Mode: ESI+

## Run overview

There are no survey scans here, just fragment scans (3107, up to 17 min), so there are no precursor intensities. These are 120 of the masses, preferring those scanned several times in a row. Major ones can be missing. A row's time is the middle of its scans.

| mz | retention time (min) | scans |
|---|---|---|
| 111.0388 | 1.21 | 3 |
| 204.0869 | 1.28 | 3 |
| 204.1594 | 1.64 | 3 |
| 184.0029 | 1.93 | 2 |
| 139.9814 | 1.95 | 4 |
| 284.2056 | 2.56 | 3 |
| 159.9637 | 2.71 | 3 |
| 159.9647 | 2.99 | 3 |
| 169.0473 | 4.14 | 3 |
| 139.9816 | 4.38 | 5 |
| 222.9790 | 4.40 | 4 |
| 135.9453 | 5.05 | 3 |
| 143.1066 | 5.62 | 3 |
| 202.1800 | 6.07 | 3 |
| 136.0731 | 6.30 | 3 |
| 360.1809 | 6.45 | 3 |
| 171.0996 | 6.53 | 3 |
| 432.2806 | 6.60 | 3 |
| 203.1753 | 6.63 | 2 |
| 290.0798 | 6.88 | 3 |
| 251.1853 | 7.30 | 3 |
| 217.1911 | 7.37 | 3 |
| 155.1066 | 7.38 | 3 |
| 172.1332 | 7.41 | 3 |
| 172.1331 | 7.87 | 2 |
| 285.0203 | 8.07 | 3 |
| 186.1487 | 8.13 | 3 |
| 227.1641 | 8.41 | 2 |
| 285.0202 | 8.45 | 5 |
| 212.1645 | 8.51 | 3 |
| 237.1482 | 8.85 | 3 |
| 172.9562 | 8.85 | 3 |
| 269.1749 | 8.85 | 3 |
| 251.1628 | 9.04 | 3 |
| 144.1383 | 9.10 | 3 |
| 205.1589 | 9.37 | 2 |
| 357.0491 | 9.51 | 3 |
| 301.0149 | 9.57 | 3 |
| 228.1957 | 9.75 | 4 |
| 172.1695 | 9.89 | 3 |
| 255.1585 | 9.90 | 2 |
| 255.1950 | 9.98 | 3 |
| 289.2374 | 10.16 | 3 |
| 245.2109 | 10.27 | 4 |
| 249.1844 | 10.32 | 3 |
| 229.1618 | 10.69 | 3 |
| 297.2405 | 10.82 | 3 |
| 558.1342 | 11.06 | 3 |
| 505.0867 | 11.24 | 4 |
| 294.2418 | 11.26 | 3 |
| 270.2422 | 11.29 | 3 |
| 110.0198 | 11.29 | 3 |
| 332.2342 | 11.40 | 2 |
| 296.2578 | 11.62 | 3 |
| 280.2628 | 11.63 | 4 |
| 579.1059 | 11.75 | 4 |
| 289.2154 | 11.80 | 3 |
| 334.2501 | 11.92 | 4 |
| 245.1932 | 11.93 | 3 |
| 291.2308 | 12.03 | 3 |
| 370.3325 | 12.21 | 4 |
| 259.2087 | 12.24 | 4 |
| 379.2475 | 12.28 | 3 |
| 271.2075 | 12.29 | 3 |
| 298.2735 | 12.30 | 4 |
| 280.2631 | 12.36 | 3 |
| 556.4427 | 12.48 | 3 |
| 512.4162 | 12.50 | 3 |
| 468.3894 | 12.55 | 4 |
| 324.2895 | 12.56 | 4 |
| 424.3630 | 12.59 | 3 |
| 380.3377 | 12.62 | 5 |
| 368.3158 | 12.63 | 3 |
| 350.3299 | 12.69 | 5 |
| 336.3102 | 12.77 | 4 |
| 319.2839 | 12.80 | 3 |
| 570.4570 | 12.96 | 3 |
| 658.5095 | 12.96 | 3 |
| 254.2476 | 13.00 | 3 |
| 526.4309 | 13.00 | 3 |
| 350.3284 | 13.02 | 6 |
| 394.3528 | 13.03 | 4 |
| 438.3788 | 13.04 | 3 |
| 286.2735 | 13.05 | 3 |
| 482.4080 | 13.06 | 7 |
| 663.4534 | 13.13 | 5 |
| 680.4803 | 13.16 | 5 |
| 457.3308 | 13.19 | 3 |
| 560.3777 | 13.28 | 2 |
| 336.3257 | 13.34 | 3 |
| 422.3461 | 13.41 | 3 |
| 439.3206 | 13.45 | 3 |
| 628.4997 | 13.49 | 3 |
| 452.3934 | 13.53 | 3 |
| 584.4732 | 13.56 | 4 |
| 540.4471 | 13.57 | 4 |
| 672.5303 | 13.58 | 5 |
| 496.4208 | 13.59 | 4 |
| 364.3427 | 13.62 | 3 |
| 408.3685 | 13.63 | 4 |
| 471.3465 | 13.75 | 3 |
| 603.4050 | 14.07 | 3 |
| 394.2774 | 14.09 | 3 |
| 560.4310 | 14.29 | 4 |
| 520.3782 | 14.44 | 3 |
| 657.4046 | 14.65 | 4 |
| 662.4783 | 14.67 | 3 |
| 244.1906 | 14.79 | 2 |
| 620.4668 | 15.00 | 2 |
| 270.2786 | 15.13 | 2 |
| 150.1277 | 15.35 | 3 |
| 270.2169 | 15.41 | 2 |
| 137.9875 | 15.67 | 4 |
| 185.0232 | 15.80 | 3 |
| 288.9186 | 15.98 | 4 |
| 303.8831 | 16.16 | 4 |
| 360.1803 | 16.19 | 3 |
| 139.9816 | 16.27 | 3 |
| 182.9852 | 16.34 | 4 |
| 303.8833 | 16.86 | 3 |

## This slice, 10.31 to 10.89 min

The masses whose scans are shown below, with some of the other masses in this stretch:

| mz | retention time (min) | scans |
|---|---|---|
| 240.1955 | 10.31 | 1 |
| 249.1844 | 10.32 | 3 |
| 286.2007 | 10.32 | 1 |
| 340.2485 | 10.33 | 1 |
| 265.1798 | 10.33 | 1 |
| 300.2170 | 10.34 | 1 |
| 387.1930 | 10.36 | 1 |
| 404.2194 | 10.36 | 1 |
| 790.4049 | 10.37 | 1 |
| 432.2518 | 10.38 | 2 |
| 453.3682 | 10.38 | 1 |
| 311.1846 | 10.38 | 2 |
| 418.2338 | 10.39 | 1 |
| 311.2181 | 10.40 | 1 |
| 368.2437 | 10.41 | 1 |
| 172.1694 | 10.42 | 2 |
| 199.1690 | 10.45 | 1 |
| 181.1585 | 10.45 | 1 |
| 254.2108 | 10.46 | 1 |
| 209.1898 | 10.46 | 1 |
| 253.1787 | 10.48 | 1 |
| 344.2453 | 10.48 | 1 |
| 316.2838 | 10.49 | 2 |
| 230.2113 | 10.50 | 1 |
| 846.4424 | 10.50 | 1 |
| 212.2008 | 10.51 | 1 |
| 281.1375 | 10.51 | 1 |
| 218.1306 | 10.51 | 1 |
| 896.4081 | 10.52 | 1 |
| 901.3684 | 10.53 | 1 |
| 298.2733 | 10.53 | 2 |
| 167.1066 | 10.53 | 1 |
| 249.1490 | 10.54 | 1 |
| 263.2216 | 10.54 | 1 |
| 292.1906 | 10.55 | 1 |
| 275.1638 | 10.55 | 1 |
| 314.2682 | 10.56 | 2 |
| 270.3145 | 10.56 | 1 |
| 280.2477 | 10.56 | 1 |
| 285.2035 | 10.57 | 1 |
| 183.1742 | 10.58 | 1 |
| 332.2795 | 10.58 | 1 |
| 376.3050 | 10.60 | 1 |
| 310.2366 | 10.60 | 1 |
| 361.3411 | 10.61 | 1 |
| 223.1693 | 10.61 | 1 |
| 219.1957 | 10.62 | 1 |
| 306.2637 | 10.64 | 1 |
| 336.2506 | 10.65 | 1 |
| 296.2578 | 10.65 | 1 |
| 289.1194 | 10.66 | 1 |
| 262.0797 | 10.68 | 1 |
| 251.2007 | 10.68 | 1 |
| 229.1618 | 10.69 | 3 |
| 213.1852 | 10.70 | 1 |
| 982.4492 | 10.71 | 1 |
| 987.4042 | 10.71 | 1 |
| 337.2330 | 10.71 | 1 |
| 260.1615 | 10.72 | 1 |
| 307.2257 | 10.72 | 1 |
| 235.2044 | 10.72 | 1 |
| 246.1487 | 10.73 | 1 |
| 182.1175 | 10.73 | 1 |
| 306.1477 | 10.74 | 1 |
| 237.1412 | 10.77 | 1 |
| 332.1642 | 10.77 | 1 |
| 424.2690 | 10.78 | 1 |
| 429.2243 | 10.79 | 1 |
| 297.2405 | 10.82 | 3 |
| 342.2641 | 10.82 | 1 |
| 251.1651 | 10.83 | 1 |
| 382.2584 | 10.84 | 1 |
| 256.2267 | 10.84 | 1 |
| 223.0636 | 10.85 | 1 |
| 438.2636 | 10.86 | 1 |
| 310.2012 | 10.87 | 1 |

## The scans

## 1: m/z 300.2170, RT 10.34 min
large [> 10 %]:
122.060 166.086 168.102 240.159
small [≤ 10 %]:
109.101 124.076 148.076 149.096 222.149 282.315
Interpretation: By mass alone: 124.076 C7H10NO+. Candidate ion formulas, none certain: C16H30NO4+ 0.17.

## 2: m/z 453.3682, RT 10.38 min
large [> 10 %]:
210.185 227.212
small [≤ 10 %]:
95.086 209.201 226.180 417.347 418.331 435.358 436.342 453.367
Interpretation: Ion formula probably C26H49N2O4+. Confidence 0.85.
Peak assignments:
- 209.201: C13H25N2+
- 210.185: C13H24NO+
- 226.180: C13H24NO2+
- 227.212: C13H27N2O+
- 417.347: C26H45N2O2+ (2 H2O lost)
- 435.358: C26H47N2O3+ (H2O lost)
- 453.367: C26H49N2O4+ precursor

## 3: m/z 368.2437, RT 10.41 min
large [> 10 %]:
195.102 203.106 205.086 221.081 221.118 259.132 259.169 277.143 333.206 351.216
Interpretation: Ion formula probably C20H34NO5+. Much of the strong signal is not assigned to this ion.

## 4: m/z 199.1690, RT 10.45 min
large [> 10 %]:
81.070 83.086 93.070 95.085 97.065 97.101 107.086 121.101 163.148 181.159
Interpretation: [M+H]+ of C12H22O2; best candidate, uncertain: 5-Dodecanolide, CCCCCCCC1CCCC(=O)O1. Confidence 0.70.
Peak assignments:
- 81.070: C6H9+
- 83.086: C6H11+
- 93.070: C7H9+
- 95.085: C7H11+
- 97.065: C6H9O+
- 97.101: C7H13+
- 107.086: C8H11+
- 121.101: C9H13+
- 163.148: C12H19+ (2 H2O lost)
- 181.159: C12H21O+ (H2O lost)
Candidates for C12H22O2 [M+H]+, with the chance of each:
- 0.70 5-Dodecanolide, CCCCCCCC1CCCC(=O)O1
- 0.05 gamma-Dodecalactone, CCCCCCCCC1CCC(=O)O1
- 0.05 7-Hexyloxepan-2-one, CCCCCCC1CCCCC(=O)O1
- 0.20 not listed

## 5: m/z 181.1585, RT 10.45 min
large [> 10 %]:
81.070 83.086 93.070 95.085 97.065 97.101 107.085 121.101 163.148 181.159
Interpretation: Elutes with scan 4, and the two masses fit one molecule, C12H22O2, as [M+H]+ there and [M+H-H2O]+ here. That would make the ion C12H21O+.
Peak assignments:
- 81.070: C6H9+
- 83.086: C6H11+ (C6H10O lost)
- 93.070: C7H9+ (C5H12O lost)
- 95.085: C7H11+ (C5H10O lost)
- 97.065: C6H9O+ (C6H12 lost)
- 97.101: C7H13+ (C5H8O lost)
- 107.085: C8H11+ (C4H10O lost)
- 121.101: C9H13+ (C3H8O lost)
- 163.148: C12H19+ (H2O lost)
- 181.159: C12H21O+ precursor

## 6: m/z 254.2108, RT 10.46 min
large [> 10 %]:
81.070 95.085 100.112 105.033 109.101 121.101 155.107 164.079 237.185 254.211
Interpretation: Ion formula C15H28NO2+; adduct and structure open. Confidence 1.00.
Peak assignments:
- 81.070: C6H9+
- 95.085: C7H11+
- 105.033: C7H5O+
- 109.101: C8H13+
- 121.101: C9H13+
- 155.107: C9H15O2+ (C6H13N lost)
- 237.185: C15H25O2+ (NH3 lost)
- 254.211: C15H28NO2+ precursor

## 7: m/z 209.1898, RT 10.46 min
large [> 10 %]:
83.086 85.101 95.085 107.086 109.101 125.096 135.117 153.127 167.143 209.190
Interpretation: Ion formula C14H25O+; adduct and structure open. Confidence 1.00.
Peak assignments:
- 83.086: C6H11+
- 85.101: C6H13+
- 95.085: C7H11+
- 107.086: C8H11+
- 109.101: C8H13+
- 125.096: C8H13O+ (C6H12 lost)
- 135.117: C10H15+ (C4H10O lost)
- 153.127: C10H17O+ (C4H8 lost)
- 167.143: C11H19O+ (C3H6 lost)
- 209.190: C14H25O+ precursor

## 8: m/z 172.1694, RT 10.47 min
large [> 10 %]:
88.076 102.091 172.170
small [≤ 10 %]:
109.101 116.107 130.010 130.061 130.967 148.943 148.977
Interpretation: C10H22NO+; most likely C10H21NO as [M+H]+. No structure assigned. Confidence 0.97.
Peak assignments:
- 88.076: C4H10NO+ (C6H12 lost)
- 102.091: C5H12NO+ (C5H10 lost)
- 109.101: C8H13+
- 116.107: C6H14NO+ (C4H8 lost)
- 172.170: C10H22NO+ precursor
Candidates for C10H21NO [M+H]+, with the chance of each:
- 0.12 Decanamide, CCCCCCCCCC(N)=O
- 0.07 N,N-Dimethyloctanamide, CCCCCCCC(=O)N(C)C
- 0.81 not listed

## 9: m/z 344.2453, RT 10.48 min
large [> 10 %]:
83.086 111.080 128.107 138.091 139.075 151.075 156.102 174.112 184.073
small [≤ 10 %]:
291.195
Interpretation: C18H34NO5+; most likely C18H33NO5 as [M+H]+. No structure assigned. Confidence 0.73.
Peak assignments:
- 83.086: C6H11+
- 111.080: C7H11O+
- 128.107: C7H14NO+
- 138.091: C8H12NO+
- 139.075: C8H11O2+
- 151.075: C9H11O2+
- 156.102: C8H14NO2+
- 174.112: C8H16NO3+
- 291.195: C18H27O3+ (2 H2O + NH3 lost)

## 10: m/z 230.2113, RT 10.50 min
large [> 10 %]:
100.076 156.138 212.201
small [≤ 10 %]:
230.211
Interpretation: C13H28NO2+; most likely C13H27NO2 as [M+H]+. No structure assigned. Confidence 0.91.
Peak assignments:
- 100.076: C5H10NO+
- 156.138: C9H18NO+ (C4H10O lost)
- 212.201: C13H26NO+ (H2O lost)
- 230.211: C13H28NO2+ precursor

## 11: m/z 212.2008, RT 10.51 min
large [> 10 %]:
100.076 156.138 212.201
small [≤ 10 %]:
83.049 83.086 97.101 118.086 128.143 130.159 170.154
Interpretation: Comes out with scan 10, and the two masses fit one molecule, C13H27NO2, as [M+H]+ there and [M+H-H2O]+ here. That would make the ion C13H26NO+.
Peak assignments:
- 100.076: C5H10NO+
- 156.138: C9H18NO+ (C4H8 lost)
- 170.154: C10H20NO+ (C3H6 lost)
- 212.201: C13H26NO+ precursor

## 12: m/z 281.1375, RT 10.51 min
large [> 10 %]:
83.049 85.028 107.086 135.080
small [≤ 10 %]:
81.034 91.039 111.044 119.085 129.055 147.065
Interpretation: Ion formula C15H21O5+; adduct and structure open. Confidence 0.99.
Peak assignments:
- 81.034: C5H5O+
- 83.049: C5H7O+
- 85.028: C4H5O2+
- 91.039: C3H7O3+
- 107.086: C8H11+
- 111.044: C6H7O2+
- 119.085: C9H11+
- 129.055: C6H9O3+
- 135.080: C9H11O+
- 147.065: C6H11O4+
Candidates for C15H22O6 [M+H-H2O]+, with the chance of each:
- 0.09 Cc1ccc(C2OC(CO)C(O)C(C(O)CO)O2)cc1C
- 0.05 Cc1ccc(C2OCC(O)C(C(O)C(O)CO)O2)c(C)c1
- 0.86 not listed

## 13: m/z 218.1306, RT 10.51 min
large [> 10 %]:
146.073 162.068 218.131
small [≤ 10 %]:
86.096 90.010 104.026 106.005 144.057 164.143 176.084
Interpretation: C11H21ClNO+; most likely C11H20ClNO as [M+H]+. No structure assigned. Confidence 0.98.
Peak assignments:
- 86.096: C5H12N+
- 90.010: C3H5ClN+
- 104.026: C4H7ClN+
- 106.005: C3H5ClNO+
- 144.057: C7H11ClN+ (C4H10O lost)
- 146.073: C7H13ClN+ (C4H8O lost)
- 162.068: C7H13ClNO+ (C4H8 lost)
- 164.143: C11H18N+
- 176.084: C8H15ClNO+ (C3H6 lost)
- 218.131: C11H21ClNO+ precursor
Candidates for C11H20ClNO [M+H]+, with the chance of each:
- 0.17 CCCCN(C=C(Cl)C=O)CCCC (in silico)
- 0.83 not listed

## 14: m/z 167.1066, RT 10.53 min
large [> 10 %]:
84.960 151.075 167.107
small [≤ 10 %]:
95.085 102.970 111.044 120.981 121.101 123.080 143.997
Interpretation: C10H15O2+; most likely C10H14O2 as [M+H]+. No structure assigned.

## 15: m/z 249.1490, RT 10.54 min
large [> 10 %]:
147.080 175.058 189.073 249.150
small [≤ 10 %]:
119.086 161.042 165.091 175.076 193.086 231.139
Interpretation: Ion formula C15H21O3+; adduct and structure open. Confidence 0.97.
Peak assignments:
- 119.086: C9H11+
- 147.080: C10H11O+
- 165.091: C10H13O2+ (C5H8O lost)
- 175.076: C11H11O2+ (C4H10O lost)
- 193.086: C11H13O3+ (C4H8 lost)
- 231.139: C15H19O2+ (H2O lost)
- 249.150: C15H21O3+ precursor

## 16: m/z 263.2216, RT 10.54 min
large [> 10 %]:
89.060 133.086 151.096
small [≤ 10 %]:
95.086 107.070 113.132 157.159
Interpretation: Ion formula C14H31O4+; adduct and structure open. Confidence 1.00.
Peak assignments:
- 107.070: C4H11O3+
- 151.096: C6H15O4+

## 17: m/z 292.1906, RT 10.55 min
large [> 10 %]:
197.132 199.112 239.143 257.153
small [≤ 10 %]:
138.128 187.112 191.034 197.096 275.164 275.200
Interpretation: Ion formula C17H26NO3+; adduct and structure open. Confidence 1.00.
Peak assignments:
- 197.132: C15H17+
- 199.112: C14H15O+
- 239.143: C17H19O+ (2 H2O + NH3 lost)
- 257.153: C17H21O2+ (H2O + NH3 lost)
- 275.164: C17H23O3+ (NH3 lost)

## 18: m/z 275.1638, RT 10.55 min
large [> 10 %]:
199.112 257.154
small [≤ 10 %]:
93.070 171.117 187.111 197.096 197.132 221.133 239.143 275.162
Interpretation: Ion formula C17H23O3+; adduct and structure open. Confidence 1.00.
Peak assignments:
- 197.132: C15H17+ (C2H6O3 lost)
- 199.112: C14H15O+ (C3H8O2 lost)
- 239.143: C17H19O+ (2 H2O lost)
- 257.154: C17H21O2+ (H2O lost)
- 275.162: C17H23O3+ precursor

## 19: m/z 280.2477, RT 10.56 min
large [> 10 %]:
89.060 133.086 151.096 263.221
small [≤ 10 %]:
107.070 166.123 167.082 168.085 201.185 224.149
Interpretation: C14H34NO4+; most likely C14H30O4 as [M+NH4]+. No structure assigned. Confidence 0.98.
Peak assignments:
- 107.070: C4H11O3+
- 151.096: C6H15O4+
- 263.221: C14H31O4+ (NH3 lost)
Candidates for C14H30O4 [M+NH4]+, with the chance of each:
- 0.43 2-[2-(2-octoxyethoxy)ethoxy]ethanol, CCCCCCCCOCCOCCOCCO
- 0.57 not listed

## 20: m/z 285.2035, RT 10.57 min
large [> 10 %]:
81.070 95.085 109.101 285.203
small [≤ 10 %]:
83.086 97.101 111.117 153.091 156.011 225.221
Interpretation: Elutes with scan 19, and the two masses fit one molecule, C14H30O4, as [M+NH4]+ there and [M+Na]+ here. The ion is then C14H30NaO4+.
Peak assignments:
- 81.070: C6H9+
- 83.086: C6H11+
- 95.085: C7H11+
- 97.101: C7H13+
- 109.101: C8H13+
- 111.117: C8H15+
- 285.203: C14H30NaO4+ precursor

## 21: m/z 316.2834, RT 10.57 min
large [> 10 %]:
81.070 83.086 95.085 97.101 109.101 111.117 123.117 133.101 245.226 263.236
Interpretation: Ion formula C18H38NO3+; adduct and structure open. Confidence 1.00.
Peak assignments:
- 81.070: C6H9+
- 83.086: C6H11+
- 95.085: C7H11+
- 97.101: C7H13+
- 109.101: C8H13+
- 111.117: C8H15+
- 123.117: C9H15+
- 133.101: C10H13+
- 245.226: C18H29+
- 263.236: C18H31O+ (2 H2O + NH3 lost)

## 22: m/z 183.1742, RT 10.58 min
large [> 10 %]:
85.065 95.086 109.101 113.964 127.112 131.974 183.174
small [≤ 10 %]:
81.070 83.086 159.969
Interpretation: C12H23O+; most likely C12H22O as [M+H]+. No structure assigned. Confidence 0.78.
Peak assignments:
- 81.070: C6H9+
- 83.086: C6H11+
- 85.065: C5H9O+ (C7H14 lost)
- 95.086: C7H11+ (C5H12O lost)
- 109.101: C8H13+ (C4H10O lost)
- 127.112: C8H15O+ (C4H8 lost)
- 183.174: C12H23O+ precursor

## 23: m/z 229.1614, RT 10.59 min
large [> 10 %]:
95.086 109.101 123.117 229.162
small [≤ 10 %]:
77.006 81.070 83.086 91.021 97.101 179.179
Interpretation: Ion formula probably C13H25OS+. Confidence 0.85.
Peak assignments:
- 77.006: C2H5OS+
- 81.070: C6H9+
- 83.086: C6H11+
- 91.021: C3H7OS+
- 95.086: C7H11+
- 97.101: C7H13+
- 109.101: C8H13+
- 123.117: C9H15+
- 179.179: C13H23+ (H2OS lost)
- 229.162: C13H25OS+ precursor

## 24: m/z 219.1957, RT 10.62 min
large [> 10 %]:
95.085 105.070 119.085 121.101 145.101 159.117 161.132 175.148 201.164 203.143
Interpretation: C12H27O3+; most likely C12H26O3 as [M+H]+. No structure assigned.

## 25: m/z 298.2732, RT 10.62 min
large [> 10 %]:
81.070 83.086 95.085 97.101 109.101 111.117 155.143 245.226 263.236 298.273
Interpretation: Ion formula C18H36NO2+; adduct and structure open. Confidence 1.00.
Peak assignments:
- 81.070: C6H9+
- 83.086: C6H11+
- 95.085: C7H11+
- 97.101: C7H13+
- 109.101: C8H13+
- 111.117: C8H15+
- 155.143: C10H19O+
- 245.226: C18H29+ (2 H2O + NH3 lost)
- 263.236: C18H31O+ (H2O + NH3 lost)
- 298.273: C18H36NO2+ precursor

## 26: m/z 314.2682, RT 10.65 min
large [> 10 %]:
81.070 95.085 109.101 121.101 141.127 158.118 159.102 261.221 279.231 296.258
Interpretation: Ion formula C18H36NO3+; adduct and structure open. Confidence 0.99.
Peak assignments:
- 81.070: C6H9+
- 95.085: C7H11+
- 109.101: C8H13+
- 121.101: C9H13+
- 141.127: C9H17O+
- 158.118: C8H16NO2+
- 159.102: C8H15O3+
- 261.221: C18H29O+ (2 H2O + NH3 lost)
- 279.231: C18H31O2+ (H2O + NH3 lost)
- 296.258: C18H34NO2+ (H2O lost)

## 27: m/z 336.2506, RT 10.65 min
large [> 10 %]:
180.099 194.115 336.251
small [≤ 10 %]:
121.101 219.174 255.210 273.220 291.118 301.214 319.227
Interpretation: Ion formula C18H35NNaO3+; adduct and structure open. This ion alone may not settle the call. Confidence 0.97.
Peak assignments:
- 121.101: C9H13+
- 180.099: C8H15NNaO2+
- 194.115: C9H17NNaO2+
- 219.174: C15H23O+
- 273.220: C17H30NaO+ (CH5NO2 lost)
- 336.251: C18H35NNaO3+ precursor

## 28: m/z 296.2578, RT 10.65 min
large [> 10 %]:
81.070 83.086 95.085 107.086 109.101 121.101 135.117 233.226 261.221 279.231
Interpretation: Ion formula C18H34NO2+; adduct and structure open. Confidence 0.99.
Peak assignments:
- 81.070: C6H9+
- 83.086: C6H11+
- 95.085: C7H11+
- 107.086: C8H11+
- 109.101: C8H13+
- 121.101: C9H13+
- 135.117: C10H15+
- 233.226: C17H29+ (CH5NO2 lost)
- 261.221: C18H29O+ (H2O + NH3 lost)
- 279.231: C18H31O2+ (NH3 lost)

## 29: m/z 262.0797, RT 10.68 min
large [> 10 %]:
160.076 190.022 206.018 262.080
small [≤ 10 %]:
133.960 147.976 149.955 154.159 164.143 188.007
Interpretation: C11H21BrNO+; most likely C11H20BrNO as [M+H]+. No structure assigned. Confidence 0.80.
Peak assignments:
- 133.960: C3H5BrN+
- 147.976: C4H7BrN+
- 149.955: C3H5BrNO+
- 154.159: C10H20N+
- 164.143: C11H18N+
- 188.007: C7H11BrN+ (C4H10O lost)
- 190.022: C7H13BrN+ (C4H8O lost)
- 206.018: C7H13BrNO+ (C4H8 lost)
- 262.080: C11H21BrNO+ precursor

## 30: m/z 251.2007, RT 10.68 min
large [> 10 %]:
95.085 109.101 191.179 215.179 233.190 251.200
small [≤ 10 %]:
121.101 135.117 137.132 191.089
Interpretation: C16H27O2+; most likely C16H26O2 as [M+H]+. No structure assigned. Confidence 0.97.
Peak assignments:
- 95.085: C7H11+
- 109.101: C8H13+
- 121.101: C9H13+
- 135.117: C10H15+
- 137.132: C10H17+
- 191.179: C14H23+ (C2H4O2 lost)
- 215.179: C16H23+ (2 H2O lost)
- 233.190: C16H25O+ (H2O lost)
- 251.200: C16H27O2+ precursor
Candidates for C16H26O2 [M+H]+, with the chance of each:
- 0.11 Sclareolide, CC1(C)CCCC2(C)C1CCC1(C)OC(=O)CC12
- 0.89 not listed

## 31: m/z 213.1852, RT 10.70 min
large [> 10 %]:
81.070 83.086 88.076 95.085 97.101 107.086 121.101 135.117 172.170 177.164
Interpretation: [M+H]+ of C13H24O2; a weak lead is delta-Tridecalactone, CCCCCCCCC1CCCC(=O)O1 or something close to it. Confidence 0.56.
Peak assignments:
- 81.070: C6H9+
- 83.086: C6H11+
- 95.085: C7H11+
- 97.101: C7H13+
- 107.086: C8H11+
- 135.117: C10H15+
- 177.164: C13H21+ (2 H2O lost)

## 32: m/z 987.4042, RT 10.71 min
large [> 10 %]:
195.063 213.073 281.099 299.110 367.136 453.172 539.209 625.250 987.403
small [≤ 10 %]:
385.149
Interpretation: C44H68NaO23+; most likely C44H68O23 as [M+Na]+. No structure assigned. Confidence 0.95.
Peak assignments:
- 195.063: C8H12NaO4+
- 213.073: C8H14NaO5+
- 281.099: C12H18NaO6+
- 299.110: C12H20NaO7+
- 367.136: C16H24NaO8+
- 385.149: C18H25O9+
- 453.172: C20H30NaO10+
- 987.403: C44H68NaO23+ precursor
Candidates for C44H68O23 [M+Na]+, with the chance of each:
- 0.22 CC(O)CC(=O)OC(C)CC(=O)OC(C)CC(=O)OC(C)CC(=O)OC(C)CC(=O)OC(C)CC(=O)OC(C)CC(=O)OC(C)CC(=O)OC(C)CC(=O)OC(C)CC(=O)OC(C)CC(=O)O (in silico)
- 0.78 not listed

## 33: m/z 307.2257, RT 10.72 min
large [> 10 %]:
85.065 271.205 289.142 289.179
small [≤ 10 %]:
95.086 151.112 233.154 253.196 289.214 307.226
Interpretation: Ion formula probably C19H31O3+.

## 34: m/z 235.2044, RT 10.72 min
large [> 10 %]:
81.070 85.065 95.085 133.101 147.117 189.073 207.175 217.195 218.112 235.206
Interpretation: Ion formula probably C16H27O+. Confidence 0.57.
Peak assignments:
- 81.070: C6H9+
- 85.065: C5H9O+
- 95.085: C7H11+
- 133.101: C10H13+
- 147.117: C11H15+ (C5H12O lost)
- 207.175: C14H23O+ (C2H4 lost)
- 217.195: C16H25+ (H2O lost)
- 235.206: C16H27O+ precursor

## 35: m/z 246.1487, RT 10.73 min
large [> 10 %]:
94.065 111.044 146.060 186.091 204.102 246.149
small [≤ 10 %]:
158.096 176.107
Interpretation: C15H20NO2+; most likely C15H19NO2 as [M+H]+. No structure assigned. Confidence 0.82.
Peak assignments:
- 94.065: C6H8N+
- 111.044: C6H7O2+
- 146.060: C9H8NO+
- 158.096: C11H12N+ (C4H8O2 lost)
- 186.091: C12H12NO+ (C3H8O lost)
- 204.102: C12H14NO2+ (C3H6 lost)
- 246.149: C15H20NO2+ precursor

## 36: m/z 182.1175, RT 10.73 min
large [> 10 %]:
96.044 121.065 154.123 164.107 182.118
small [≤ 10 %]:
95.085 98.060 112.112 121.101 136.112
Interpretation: Ion formula C10H16NO2+; adduct and structure open. Confidence 1.00.
Peak assignments:
- 95.085: C7H11+ (C3H5NO2 lost)
- 96.044: C5H6NO+ (C5H10O lost)
- 98.060: C5H8NO+ (C5H8O lost)
- 112.112: C7H14N+ (C3H2O2 lost)
- 121.065: C8H9O+ (C2H7NO lost)
- 121.101: C9H13+ (CH3NO2 lost)
- 136.112: C9H14N+ (CH2O2 lost)
- 154.123: C9H16NO+ (CO lost)
- 164.107: C10H14NO+ (H2O lost)
- 182.118: C10H16NO2+ precursor

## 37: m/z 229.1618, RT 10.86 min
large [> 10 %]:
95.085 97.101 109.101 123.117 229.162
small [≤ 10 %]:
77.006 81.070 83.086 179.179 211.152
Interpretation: Ion formula C13H25OS+; adduct and structure open. Confidence 0.94.
Peak assignments:
- 77.006: C2H5OS+
- 81.070: C6H9+
- 83.086: C6H11+
- 95.085: C7H11+
- 97.101: C7H13+
- 109.101: C8H13+
- 123.117: C9H15+
- 179.179: C13H23+ (H2OS lost)
- 211.152: C13H23S+ (H2O lost)
- 229.162: C13H25OS+ precursor

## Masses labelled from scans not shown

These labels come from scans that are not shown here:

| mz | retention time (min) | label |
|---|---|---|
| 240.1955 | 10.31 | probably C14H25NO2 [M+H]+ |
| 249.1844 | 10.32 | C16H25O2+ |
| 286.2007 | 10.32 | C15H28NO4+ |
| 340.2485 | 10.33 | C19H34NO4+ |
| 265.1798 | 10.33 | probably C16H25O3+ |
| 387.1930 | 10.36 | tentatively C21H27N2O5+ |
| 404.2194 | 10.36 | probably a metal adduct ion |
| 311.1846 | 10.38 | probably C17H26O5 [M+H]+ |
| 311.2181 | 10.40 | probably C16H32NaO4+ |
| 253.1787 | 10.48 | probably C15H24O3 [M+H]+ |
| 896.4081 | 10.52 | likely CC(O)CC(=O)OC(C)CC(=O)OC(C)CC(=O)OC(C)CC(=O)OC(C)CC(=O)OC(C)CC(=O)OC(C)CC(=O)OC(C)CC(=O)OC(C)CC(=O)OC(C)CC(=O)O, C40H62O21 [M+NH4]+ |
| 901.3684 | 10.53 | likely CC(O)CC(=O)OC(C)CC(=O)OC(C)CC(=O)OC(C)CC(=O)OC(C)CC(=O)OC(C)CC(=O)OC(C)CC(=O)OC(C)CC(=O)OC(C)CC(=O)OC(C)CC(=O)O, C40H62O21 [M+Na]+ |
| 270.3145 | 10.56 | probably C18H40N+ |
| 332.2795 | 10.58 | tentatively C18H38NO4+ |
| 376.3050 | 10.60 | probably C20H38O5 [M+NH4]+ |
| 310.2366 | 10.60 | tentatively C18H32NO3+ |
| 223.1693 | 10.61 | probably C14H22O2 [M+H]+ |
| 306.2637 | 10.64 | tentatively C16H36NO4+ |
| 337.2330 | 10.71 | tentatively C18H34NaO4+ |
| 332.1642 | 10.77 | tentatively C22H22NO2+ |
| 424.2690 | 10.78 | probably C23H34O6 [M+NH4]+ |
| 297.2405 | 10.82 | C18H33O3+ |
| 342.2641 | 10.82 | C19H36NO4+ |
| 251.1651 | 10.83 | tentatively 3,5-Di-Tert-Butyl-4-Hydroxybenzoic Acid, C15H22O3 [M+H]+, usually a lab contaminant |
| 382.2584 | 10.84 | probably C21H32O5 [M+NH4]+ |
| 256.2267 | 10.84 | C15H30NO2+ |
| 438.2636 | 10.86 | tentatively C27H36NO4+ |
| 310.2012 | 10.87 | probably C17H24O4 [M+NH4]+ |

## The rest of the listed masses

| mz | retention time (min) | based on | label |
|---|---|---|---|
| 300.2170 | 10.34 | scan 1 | unknown |
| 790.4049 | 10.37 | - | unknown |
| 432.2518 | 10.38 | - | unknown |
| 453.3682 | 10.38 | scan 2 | tentatively C26H49N2O4+ |
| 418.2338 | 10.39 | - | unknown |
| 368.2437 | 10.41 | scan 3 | tentatively C20H34NO5+ (the spectrum may be mixed) |
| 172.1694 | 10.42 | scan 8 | probably C10H21NO [M+H]+ |
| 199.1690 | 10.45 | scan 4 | tentatively 5-Dodecanolide, C12H22O2 [M+H]+ |
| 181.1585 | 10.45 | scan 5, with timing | probably [M+H-H2O]+ of the molecule that gives 199.1690 (tentatively 5-Dodecanolide) |
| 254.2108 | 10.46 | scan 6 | C15H28NO2+ |
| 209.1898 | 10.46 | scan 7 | C14H25O+ |
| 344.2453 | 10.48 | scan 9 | probably C18H33NO5 [M+H]+ |
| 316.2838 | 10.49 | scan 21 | C18H38NO3+ |
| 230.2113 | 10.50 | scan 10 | probably C13H27NO2 [M+H]+ |
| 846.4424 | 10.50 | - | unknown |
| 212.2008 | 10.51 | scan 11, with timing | probably [M+H-H2O]+ of the molecule that gives 230.2113 (C13H27NO2) |
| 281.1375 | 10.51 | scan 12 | C15H21O5+ |
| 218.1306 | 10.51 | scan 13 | probably C11H20ClNO [M+H]+ |
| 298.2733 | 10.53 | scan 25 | C18H36NO2+ |
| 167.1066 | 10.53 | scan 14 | probably C10H14O2 [M+H]+ |
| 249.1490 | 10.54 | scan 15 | C15H21O3+ |
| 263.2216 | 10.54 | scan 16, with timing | probably [M+H]+ of the molecule that gives 280.2477 (C14H30O4) |
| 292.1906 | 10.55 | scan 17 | C17H26NO3+ |
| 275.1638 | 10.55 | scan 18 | C17H23O3+ |
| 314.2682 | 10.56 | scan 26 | C18H36NO3+ |
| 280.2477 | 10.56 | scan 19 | probably C14H30O4 [M+NH4]+ |
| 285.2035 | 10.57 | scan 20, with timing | probably [M+Na]+ of the molecule that gives 280.2477 (C14H30O4) |
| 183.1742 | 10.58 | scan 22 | probably C12H22O [M+H]+ |
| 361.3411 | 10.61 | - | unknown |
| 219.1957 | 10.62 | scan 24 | probably C12H26O3 [M+H]+ |
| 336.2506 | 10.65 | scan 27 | probably C18H35NNaO3+ |
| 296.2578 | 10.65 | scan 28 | C18H34NO2+ |
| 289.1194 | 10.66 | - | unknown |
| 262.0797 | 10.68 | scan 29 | probably C11H20BrNO [M+H]+ |
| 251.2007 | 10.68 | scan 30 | probably C16H26O2 [M+H]+ |
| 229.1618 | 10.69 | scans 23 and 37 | tentatively C13H25OS+ |
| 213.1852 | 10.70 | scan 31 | tentatively delta-Tridecalactone or an isomer, C13H24O2 [M+H]+ |
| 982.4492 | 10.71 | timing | probably [M+NH4]+ of the molecule that gives 987.4042 (C44H68O23) |
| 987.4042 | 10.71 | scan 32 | probably C44H68O23 [M+Na]+ |
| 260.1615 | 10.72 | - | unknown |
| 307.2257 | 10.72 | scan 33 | tentatively C19H31O3+ |
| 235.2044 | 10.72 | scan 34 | tentatively C16H27O+ |
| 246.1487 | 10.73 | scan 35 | probably C15H19NO2 [M+H]+ |
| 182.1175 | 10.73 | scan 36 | C10H16NO2+ |
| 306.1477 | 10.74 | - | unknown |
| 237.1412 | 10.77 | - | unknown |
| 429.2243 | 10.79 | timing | probably [M+Na]+ of the molecule that gives 424.2690 (C23H34O6) |
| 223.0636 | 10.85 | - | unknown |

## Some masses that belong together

- At 10.45 min, 2 masses probably come from one molecule, tentatively 5-Dodecanolide (C12H22O2): 199.1690 [M+H]+ and 181.1585 [M+H-H2O]+.
- At 10.50 min, 2 masses probably come from one molecule, C13H27NO2: 230.2113 [M+H]+ and 212.2008 [M+H-H2O]+.
- At 10.56 min, 3 masses probably come from one molecule, C14H30O4: 280.2477 [M+NH4]+, 263.2216 [M+H]+ and 285.2035 [M+Na]+.
- At 10.71 min, 2 masses probably come from one molecule, C44H68O23: 987.4042 [M+Na]+ and 982.4492 [M+NH4]+.
- At 10.78 min, 2 masses probably come from one molecule, C23H34O6: 424.2690 [M+NH4]+ and 429.2243 [M+Na]+.